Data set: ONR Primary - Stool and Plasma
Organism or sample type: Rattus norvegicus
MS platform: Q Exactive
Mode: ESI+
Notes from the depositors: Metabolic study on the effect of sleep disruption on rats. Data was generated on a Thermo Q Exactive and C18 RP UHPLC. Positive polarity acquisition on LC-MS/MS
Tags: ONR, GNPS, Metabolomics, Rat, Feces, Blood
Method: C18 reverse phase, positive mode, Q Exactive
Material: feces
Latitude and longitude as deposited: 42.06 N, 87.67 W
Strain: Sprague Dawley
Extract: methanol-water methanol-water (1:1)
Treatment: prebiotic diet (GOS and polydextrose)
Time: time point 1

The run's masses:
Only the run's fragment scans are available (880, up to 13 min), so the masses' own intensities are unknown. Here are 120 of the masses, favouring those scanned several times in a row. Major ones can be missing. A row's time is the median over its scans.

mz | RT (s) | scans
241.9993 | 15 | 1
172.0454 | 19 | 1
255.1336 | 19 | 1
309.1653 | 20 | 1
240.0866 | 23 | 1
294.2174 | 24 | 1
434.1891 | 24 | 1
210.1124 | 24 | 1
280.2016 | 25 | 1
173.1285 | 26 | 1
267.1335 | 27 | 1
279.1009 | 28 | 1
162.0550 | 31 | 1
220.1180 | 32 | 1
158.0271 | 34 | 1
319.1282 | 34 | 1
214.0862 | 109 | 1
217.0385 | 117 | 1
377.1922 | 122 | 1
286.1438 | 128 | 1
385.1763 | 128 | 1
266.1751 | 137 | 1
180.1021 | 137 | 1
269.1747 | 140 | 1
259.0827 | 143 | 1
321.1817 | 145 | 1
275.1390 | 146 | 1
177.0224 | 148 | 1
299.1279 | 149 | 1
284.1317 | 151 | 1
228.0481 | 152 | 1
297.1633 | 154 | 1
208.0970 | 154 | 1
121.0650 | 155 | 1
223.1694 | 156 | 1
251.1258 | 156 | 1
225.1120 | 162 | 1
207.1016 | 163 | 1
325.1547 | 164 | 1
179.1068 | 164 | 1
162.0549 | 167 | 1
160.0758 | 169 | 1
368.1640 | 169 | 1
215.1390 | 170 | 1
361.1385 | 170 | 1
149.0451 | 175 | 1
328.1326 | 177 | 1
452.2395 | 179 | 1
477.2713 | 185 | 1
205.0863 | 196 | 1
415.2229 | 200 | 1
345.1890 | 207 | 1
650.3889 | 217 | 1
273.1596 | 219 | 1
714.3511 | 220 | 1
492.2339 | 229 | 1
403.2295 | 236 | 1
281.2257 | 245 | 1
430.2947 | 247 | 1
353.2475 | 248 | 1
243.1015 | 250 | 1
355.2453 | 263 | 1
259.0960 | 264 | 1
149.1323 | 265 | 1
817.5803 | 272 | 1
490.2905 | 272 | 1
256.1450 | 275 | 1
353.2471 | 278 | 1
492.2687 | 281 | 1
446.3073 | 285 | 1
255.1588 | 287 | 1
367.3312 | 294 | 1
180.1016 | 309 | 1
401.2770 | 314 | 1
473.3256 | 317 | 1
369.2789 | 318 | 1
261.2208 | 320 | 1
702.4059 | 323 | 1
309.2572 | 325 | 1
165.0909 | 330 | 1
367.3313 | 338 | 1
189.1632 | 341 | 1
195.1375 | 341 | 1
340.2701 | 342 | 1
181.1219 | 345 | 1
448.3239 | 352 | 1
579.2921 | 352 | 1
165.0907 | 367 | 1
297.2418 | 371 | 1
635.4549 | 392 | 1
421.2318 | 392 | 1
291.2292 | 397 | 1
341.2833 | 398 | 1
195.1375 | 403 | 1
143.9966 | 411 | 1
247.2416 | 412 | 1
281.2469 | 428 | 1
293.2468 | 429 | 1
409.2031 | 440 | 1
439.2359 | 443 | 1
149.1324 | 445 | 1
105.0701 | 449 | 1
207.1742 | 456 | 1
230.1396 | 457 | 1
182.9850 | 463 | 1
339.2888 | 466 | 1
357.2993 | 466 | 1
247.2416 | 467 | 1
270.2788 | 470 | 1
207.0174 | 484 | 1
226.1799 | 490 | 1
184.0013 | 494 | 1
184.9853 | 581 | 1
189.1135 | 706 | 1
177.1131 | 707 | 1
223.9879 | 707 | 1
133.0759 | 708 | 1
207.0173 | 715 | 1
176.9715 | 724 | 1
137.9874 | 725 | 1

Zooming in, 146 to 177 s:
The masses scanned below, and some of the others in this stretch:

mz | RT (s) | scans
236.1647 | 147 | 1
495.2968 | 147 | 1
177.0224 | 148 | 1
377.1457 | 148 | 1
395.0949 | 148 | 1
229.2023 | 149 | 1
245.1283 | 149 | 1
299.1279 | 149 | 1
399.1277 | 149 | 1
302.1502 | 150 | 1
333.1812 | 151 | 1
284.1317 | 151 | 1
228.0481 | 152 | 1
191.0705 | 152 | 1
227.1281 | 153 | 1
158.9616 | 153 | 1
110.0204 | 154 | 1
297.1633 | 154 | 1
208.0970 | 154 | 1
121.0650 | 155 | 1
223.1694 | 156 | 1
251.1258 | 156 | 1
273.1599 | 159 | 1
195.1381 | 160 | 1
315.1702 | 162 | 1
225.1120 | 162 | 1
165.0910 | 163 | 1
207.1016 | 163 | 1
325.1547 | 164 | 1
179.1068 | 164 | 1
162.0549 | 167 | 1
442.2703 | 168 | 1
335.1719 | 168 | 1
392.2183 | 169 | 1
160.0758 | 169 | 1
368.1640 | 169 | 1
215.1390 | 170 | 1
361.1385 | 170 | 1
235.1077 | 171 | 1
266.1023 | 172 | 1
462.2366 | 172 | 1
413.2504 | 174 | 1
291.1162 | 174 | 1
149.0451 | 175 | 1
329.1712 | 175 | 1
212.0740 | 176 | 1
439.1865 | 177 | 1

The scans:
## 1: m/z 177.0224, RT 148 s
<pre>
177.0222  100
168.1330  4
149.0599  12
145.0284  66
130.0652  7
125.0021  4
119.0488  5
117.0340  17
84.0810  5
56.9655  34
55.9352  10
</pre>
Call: Probably not a sample metabolite as such: calcium adduct ion, CaC8H9O2+. (p = 0.61)

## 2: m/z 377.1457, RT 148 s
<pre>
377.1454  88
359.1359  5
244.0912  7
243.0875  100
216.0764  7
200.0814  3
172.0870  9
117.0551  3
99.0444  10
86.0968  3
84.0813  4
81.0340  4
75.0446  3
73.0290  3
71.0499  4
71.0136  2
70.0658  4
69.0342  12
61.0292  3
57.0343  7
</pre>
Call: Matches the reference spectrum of Riboflavin. Formula C17H20N4O6, ion [M+H]+, structure Cc1cc2nc3c(O)nc(=O)nc-3n(CC(O)C(O)C(O)CO)c2cc1C. Class: Organoheterocyclic compounds / Pteridines and derivatives.
Fragment ions:
- m/z 377.1454 precursor
- m/z 359.1359 C17H19N4O5+ loss of H2O
- m/z 216.0764 C11H10N3O2+
- m/z 200.0814 C11H10N3O+
- m/z 172.0870 C10H10N3+
- m/z 117.0551 C5H9O3+
- m/z 99.0444 C5H7O2+
- m/z 81.0340 C5H5O+
- m/z 75.0446 C3H7O2+
- m/z 73.0290 C3H5O2+
- m/z 71.0499 C4H7O+
- m/z 71.0136 C3H3O2+
- m/z 69.0342 C4H5O+
- m/z 61.0292 C2H5O2+
- m/z 57.0343 C3H5O+

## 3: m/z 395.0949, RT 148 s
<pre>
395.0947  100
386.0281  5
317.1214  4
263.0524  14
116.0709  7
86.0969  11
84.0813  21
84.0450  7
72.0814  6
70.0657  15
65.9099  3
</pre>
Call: Losses from the precursor: C5H8O4 to 263.0524. Fragments with one fitting formula: 116.0709 C5H10NO2+, 86.0969 C5H12N+, 84.0813 C5H10N+, 84.0450 C4H6NO+, 72.0814 C4H10N+, 70.0657 C4H8N+. Possible markers: 86.0969 (leucine or isoleucine immonium), 84.0813 (lysine or pipecolate immonium), 84.0450 (glutamate or glutamine fragment). Ranked ion formulas (unconfirmed): C19H18ClF2N2O3+ 0.20. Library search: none.

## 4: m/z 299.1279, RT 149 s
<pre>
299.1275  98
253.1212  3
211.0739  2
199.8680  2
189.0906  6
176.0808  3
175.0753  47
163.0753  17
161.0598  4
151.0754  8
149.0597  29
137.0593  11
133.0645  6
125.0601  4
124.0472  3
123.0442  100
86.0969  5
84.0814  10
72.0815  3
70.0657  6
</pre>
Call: Fragments with one fitting formula: 123.0442 C7H7O2+, 86.0969 C5H12N+, 84.0814 C5H10N+, 70.0657 C4H8N+. No confident formula. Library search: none.

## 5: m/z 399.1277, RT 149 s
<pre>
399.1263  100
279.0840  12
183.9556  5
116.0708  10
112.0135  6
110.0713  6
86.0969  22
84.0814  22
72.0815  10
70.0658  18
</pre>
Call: Appears at about the same time as scan 2, and together they fit one molecule, C17H20N4O6, as [M+H]+ there and [M+Na]+ here. Likely Riboflavin, Cc1cc2nc3c(=O)[nH]c(=O)nc-3n(CC(O)C(O)C(O)CO)c2cc1C (C17H20N4O6, [M+Na]+). (p = 0.71).
Structure candidates for C17H20N4O6 [M+Na]+, most likely first:
- 71% Riboflavin, Cc1cc2nc3c(=O)[nH]c(=O)nc-3n(CC(O)C(O)C(O)CO)c2cc1C
- 29% none of these
Fragment ions:
- m/z 399.1263 precursor
- m/z 279.0840 C12H16NaO6+
- m/z 116.0708 C5H10NO2+
- m/z 110.0713 C5H8N3+
- m/z 86.0969 C5H12N+
- m/z 84.0814 C5H10N+
- m/z 72.0815 C4H10N+
- m/z 70.0658 C4H8N+

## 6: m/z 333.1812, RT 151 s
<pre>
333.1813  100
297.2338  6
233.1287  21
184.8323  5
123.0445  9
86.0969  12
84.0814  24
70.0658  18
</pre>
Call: Fragments with one fitting formula: 123.0445 C7H7O2+, 86.0969 C5H12N+, 84.0814 C5H10N+, 70.0658 C4H8N+. Possible markers: 86.0969 (leucine or isoleucine immonium), 84.0814 (lysine or pipecolate immonium), 70.0658 (proline immonium). Ranked ion formulas (unconfirmed): C18H25N2O4+ 0.34. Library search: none.

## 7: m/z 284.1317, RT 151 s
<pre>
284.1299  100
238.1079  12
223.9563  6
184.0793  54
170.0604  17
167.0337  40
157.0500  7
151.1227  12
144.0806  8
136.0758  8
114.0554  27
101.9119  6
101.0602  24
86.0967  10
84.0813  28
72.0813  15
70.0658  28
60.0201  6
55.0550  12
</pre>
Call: Fragments with one fitting formula: 136.0758 C8H10NO+, 114.0554 C5H8NO2+, 101.0602 C5H9O2+, 86.0967 C5H12N+, 84.0813 C5H10N+, 72.0813 C4H10N+, 70.0658 C4H8N+, 55.0550 C4H7+. Possible markers: 136.0758 (tyrosine immonium), 86.0967 (leucine or isoleucine immonium), 84.0813 (lysine or pipecolate immonium). No confident formula. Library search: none.

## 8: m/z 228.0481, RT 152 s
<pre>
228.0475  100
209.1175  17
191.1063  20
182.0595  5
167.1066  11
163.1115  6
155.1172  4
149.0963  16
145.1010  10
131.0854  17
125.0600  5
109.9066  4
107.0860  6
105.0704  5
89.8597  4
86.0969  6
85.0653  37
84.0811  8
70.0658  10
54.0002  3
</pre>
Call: Fragments with one fitting formula: 70.0658 C4H8N+. Possible markers: 70.0658 (proline immonium). No confident formula. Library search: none.

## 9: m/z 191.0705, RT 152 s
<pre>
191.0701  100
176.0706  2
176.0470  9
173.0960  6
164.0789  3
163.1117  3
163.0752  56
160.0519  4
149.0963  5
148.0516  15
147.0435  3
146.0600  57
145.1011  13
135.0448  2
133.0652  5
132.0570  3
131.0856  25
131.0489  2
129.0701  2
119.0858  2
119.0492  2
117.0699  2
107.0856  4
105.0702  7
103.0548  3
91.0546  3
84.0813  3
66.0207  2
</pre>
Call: Likely 3,4-Dimethoxycinnamic acid, COc1ccc(C=CC(=O)O)cc1OC (C11H12O4, [M+H-H2O]+). (p = 0.84). Class: Cinnamic acids and derivatives.
Structure candidates for C11H12O4 [M+H-H2O]+, most likely first:
- 84% 3,4-Dimethoxycinnamic acid, COc1ccc(C=CC(=O)O)cc1OC
- 16% none of these
Fragment ions:
- m/z 191.0701 precursor
- m/z 176.0470 C10H8O3+•
- m/z 163.0752 C10H11O2+ loss of CO
- m/z 148.0516 C9H8O2+•
- m/z 147.0435 C9H7O2+ coumaroyl acylium
- m/z 133.0652 C9H9O+ loss of C2H2O2
- m/z 117.0699 C9H9+ loss of C2H2O3
- m/z 107.0856 C8H11+ loss of C3O3
- m/z 105.0702 C8H9+ loss of C3H2O3
- m/z 103.0548 C8H7+ loss of C3H4O3
- m/z 91.0546 C7H7+ benzyl/tropylium

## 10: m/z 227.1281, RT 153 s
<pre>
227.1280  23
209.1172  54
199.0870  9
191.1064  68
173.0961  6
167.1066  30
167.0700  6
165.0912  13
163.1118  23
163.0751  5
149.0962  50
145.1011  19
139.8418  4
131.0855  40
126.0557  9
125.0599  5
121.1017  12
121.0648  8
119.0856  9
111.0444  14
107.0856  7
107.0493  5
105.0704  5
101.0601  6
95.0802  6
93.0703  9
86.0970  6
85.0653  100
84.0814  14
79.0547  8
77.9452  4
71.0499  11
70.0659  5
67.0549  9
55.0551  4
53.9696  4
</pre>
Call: Losses from the precursor: H2O to 209.1172, 2 H2O to 191.1064, C2H4O2 to 167.1066, CH2O2 + H2O to 163.1118. Fragments with one fitting formula: 149.0962 C10H13O+, 125.0599 C7H9O2+, 121.1017 C9H13+, 121.0648 C8H9O+, 119.0856 C9H11+, 111.0444 C6H7O2+, 107.0856 C8H11+, 107.0493 C7H7O+, 101.0601 C5H9O2+, 93.0703 C7H9+, 86.0970 C5H12N+, 85.0653 C5H9O+, 84.0814 C5H10N+, 79.0547 C6H7+, 71.0499 C4H7O+, 67.0549 C5H7+. No confident formula. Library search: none.

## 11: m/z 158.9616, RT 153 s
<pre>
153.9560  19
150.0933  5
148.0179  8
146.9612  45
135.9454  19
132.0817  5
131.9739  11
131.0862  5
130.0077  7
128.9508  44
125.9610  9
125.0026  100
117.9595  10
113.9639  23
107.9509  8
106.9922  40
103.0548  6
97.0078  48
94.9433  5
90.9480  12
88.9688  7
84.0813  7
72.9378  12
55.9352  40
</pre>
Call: Likely salt cluster ion. (p = 0.80)

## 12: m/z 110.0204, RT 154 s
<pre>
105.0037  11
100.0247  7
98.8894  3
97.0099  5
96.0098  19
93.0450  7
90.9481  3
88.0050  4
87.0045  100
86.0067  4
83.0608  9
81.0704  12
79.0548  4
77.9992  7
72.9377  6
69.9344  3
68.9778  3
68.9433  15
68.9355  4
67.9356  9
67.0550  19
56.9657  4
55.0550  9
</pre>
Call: Likely inorganic or metal-containing ion. This scan alone may not settle the call. (p = 0.89)

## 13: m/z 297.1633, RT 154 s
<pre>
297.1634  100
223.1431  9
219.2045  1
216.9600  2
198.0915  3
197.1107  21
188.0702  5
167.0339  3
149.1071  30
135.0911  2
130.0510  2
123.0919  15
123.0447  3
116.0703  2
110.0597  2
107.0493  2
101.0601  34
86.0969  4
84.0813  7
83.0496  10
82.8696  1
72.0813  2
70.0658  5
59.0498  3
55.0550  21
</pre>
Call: Fragments with one fitting formula: 149.1071 C9H13N2+, 123.0919 C7H11N2+, 123.0447 C7H7O2+, 116.0703 C5H10NO2+, 107.0493 C7H7O+, 101.0601 C5H9O2+, 86.0969 C5H12N+, 84.0813 C5H10N+, 83.0496 C5H7O+, 72.0813 C4H10N+, 70.0658 C4H8N+, 59.0498 C3H7O+, 55.0550 C4H7+. Possible markers: 84.0813 (lysine or pipecolate immonium), 70.0658 (proline immonium). Ranked ion formulas (unconfirmed): C15H25N2O2S+ 0.29. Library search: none.

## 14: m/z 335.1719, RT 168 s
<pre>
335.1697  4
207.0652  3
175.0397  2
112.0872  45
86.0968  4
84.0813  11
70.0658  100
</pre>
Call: Best ion formula, uncertain: C16H23N4O4+. (p = 0.66).
Fragment ions:
- m/z 335.1697 precursor
- m/z 112.0872 C5H10N3+
- m/z 84.0813 C5H10N+
- m/z 70.0658 C4H8N+

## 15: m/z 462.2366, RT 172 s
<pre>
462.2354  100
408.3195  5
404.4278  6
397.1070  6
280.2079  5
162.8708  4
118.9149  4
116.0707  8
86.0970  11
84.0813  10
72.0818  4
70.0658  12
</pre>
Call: Likely formula C25H33N3O4 ([M+Na]+, ion C25H33N3NaO4+). This ion alone may not settle the call. (p = 0.87).
Fragment ions:
- m/z 462.2354 precursor
- m/z 116.0707 C5H10NO2+
- m/z 86.0970 C5H12N+
- m/z 84.0813 C5H10N+
- m/z 72.0818 C4H10N+
- m/z 70.0658 C4H8N+

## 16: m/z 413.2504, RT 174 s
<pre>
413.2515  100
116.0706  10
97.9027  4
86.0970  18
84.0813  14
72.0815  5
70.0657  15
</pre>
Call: Fragments with one fitting formula: 116.0706 C5H10NO2+, 86.0970 C5H12N+, 84.0813 C5H10N+, 72.0815 C4H10N+, 70.0657 C4H8N+. Possible markers: 86.0970 (leucine or isoleucine immonium), 84.0813 (lysine or pipecolate immonium), 70.0657 (proline immonium). No confident formula. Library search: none.

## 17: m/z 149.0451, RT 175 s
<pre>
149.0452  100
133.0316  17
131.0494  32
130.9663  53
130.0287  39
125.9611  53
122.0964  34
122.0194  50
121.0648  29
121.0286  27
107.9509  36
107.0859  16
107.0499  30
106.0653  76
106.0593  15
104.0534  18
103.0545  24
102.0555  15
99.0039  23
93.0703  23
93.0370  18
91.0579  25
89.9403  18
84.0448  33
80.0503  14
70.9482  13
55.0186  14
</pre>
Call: Fragments with one fitting formula: 84.0448 C4H6NO+, 80.0503 C5H6N+, 55.0186 C3H3O+. Possible markers: 84.0448 (glutamate or glutamine fragment). No confident formula. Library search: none.

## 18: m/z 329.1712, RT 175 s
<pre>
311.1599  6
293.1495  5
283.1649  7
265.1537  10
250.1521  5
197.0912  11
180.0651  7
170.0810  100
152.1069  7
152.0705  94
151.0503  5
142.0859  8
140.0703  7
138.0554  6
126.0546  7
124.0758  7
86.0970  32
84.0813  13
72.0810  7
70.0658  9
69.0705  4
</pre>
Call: Likely formula C15H24N2O6 ([M+H]+, ion C15H25N2O6+). (p = 0.88). Class: Carboxylic acids and derivatives.
Fragment ions:
- m/z 311.1599 C15H23N2O5+ loss of H2O
- m/z 293.1495 C15H21N2O4+ loss of 2 H2O
- m/z 283.1649 C14H23N2O4+ loss of CH2O2
- m/z 180.0651 C9H10NO3+
- m/z 170.0810 C8H12NO3+
- m/z 152.1069 C9H14NO+
- m/z 152.0705 C8H10NO2+
- m/z 151.0503 C7H7N2O2+
- m/z 142.0859 C7H12NO2+
- m/z 140.0703 C7H10NO2+
- m/z 138.0554 C7H8NO2+
- m/z 126.0546 C6H8NO2+
- m/z 124.0758 C7H10NO+
- m/z 86.0970 C5H12N+
- m/z 84.0813 C5H10N+
- m/z 72.0810 C4H10N+
- m/z 70.0658 C4H8N+

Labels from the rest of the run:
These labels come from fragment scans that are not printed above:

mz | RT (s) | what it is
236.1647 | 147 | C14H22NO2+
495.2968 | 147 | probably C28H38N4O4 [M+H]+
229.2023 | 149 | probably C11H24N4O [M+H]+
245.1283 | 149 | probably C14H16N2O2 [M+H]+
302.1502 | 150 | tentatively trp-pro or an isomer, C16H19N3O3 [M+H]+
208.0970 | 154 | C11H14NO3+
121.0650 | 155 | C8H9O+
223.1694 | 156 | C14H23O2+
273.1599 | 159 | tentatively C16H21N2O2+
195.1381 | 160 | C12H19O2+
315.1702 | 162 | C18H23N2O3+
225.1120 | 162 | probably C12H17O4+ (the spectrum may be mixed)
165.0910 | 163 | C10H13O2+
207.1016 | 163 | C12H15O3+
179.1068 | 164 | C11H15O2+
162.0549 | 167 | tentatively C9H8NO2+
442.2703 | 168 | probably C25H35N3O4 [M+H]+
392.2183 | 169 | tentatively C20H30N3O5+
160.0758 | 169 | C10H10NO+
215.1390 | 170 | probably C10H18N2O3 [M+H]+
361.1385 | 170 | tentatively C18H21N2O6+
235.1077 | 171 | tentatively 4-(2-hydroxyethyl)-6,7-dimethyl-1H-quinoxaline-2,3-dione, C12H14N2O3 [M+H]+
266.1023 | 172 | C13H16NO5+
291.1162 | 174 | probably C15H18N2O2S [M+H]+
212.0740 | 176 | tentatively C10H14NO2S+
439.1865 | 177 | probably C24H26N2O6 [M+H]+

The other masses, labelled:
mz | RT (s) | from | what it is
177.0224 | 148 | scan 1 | probably a calcium adduct ion
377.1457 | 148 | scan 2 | putatively Riboflavin, C17H20N4O6 [M+H]+
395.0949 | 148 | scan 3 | not assigned
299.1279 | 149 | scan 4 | not assigned
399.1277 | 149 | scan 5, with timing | probably [M+Na]+ of the molecule that gives 377.1457 (putatively Riboflavin)
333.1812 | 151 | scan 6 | not assigned
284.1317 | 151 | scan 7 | not assigned
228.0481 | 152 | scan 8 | not assigned
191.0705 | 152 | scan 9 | likely 3,4-Dimethoxycinnamic acid, C11H12O4 [M+H-H2O]+
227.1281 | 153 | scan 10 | not assigned
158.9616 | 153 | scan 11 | probably a salt cluster ion
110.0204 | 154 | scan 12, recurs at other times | probably an inorganic or metal-containing ion (perhaps background, or a peak's tail)
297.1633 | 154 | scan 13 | not assigned
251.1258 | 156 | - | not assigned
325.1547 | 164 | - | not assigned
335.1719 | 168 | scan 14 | tentatively C16H23N4O4+
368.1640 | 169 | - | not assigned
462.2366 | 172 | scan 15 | probably C25H33N3O4 [M+Na]+
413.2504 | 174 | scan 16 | not assigned
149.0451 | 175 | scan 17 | not assigned
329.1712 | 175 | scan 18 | probably C15H24N2O6 [M+H]+

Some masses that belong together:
- At 148 s, 2 masses probably come from one molecule, putatively Riboflavin (C17H20N4O6): 377.1457 [M+H]+ and 399.1277 [M+Na]+.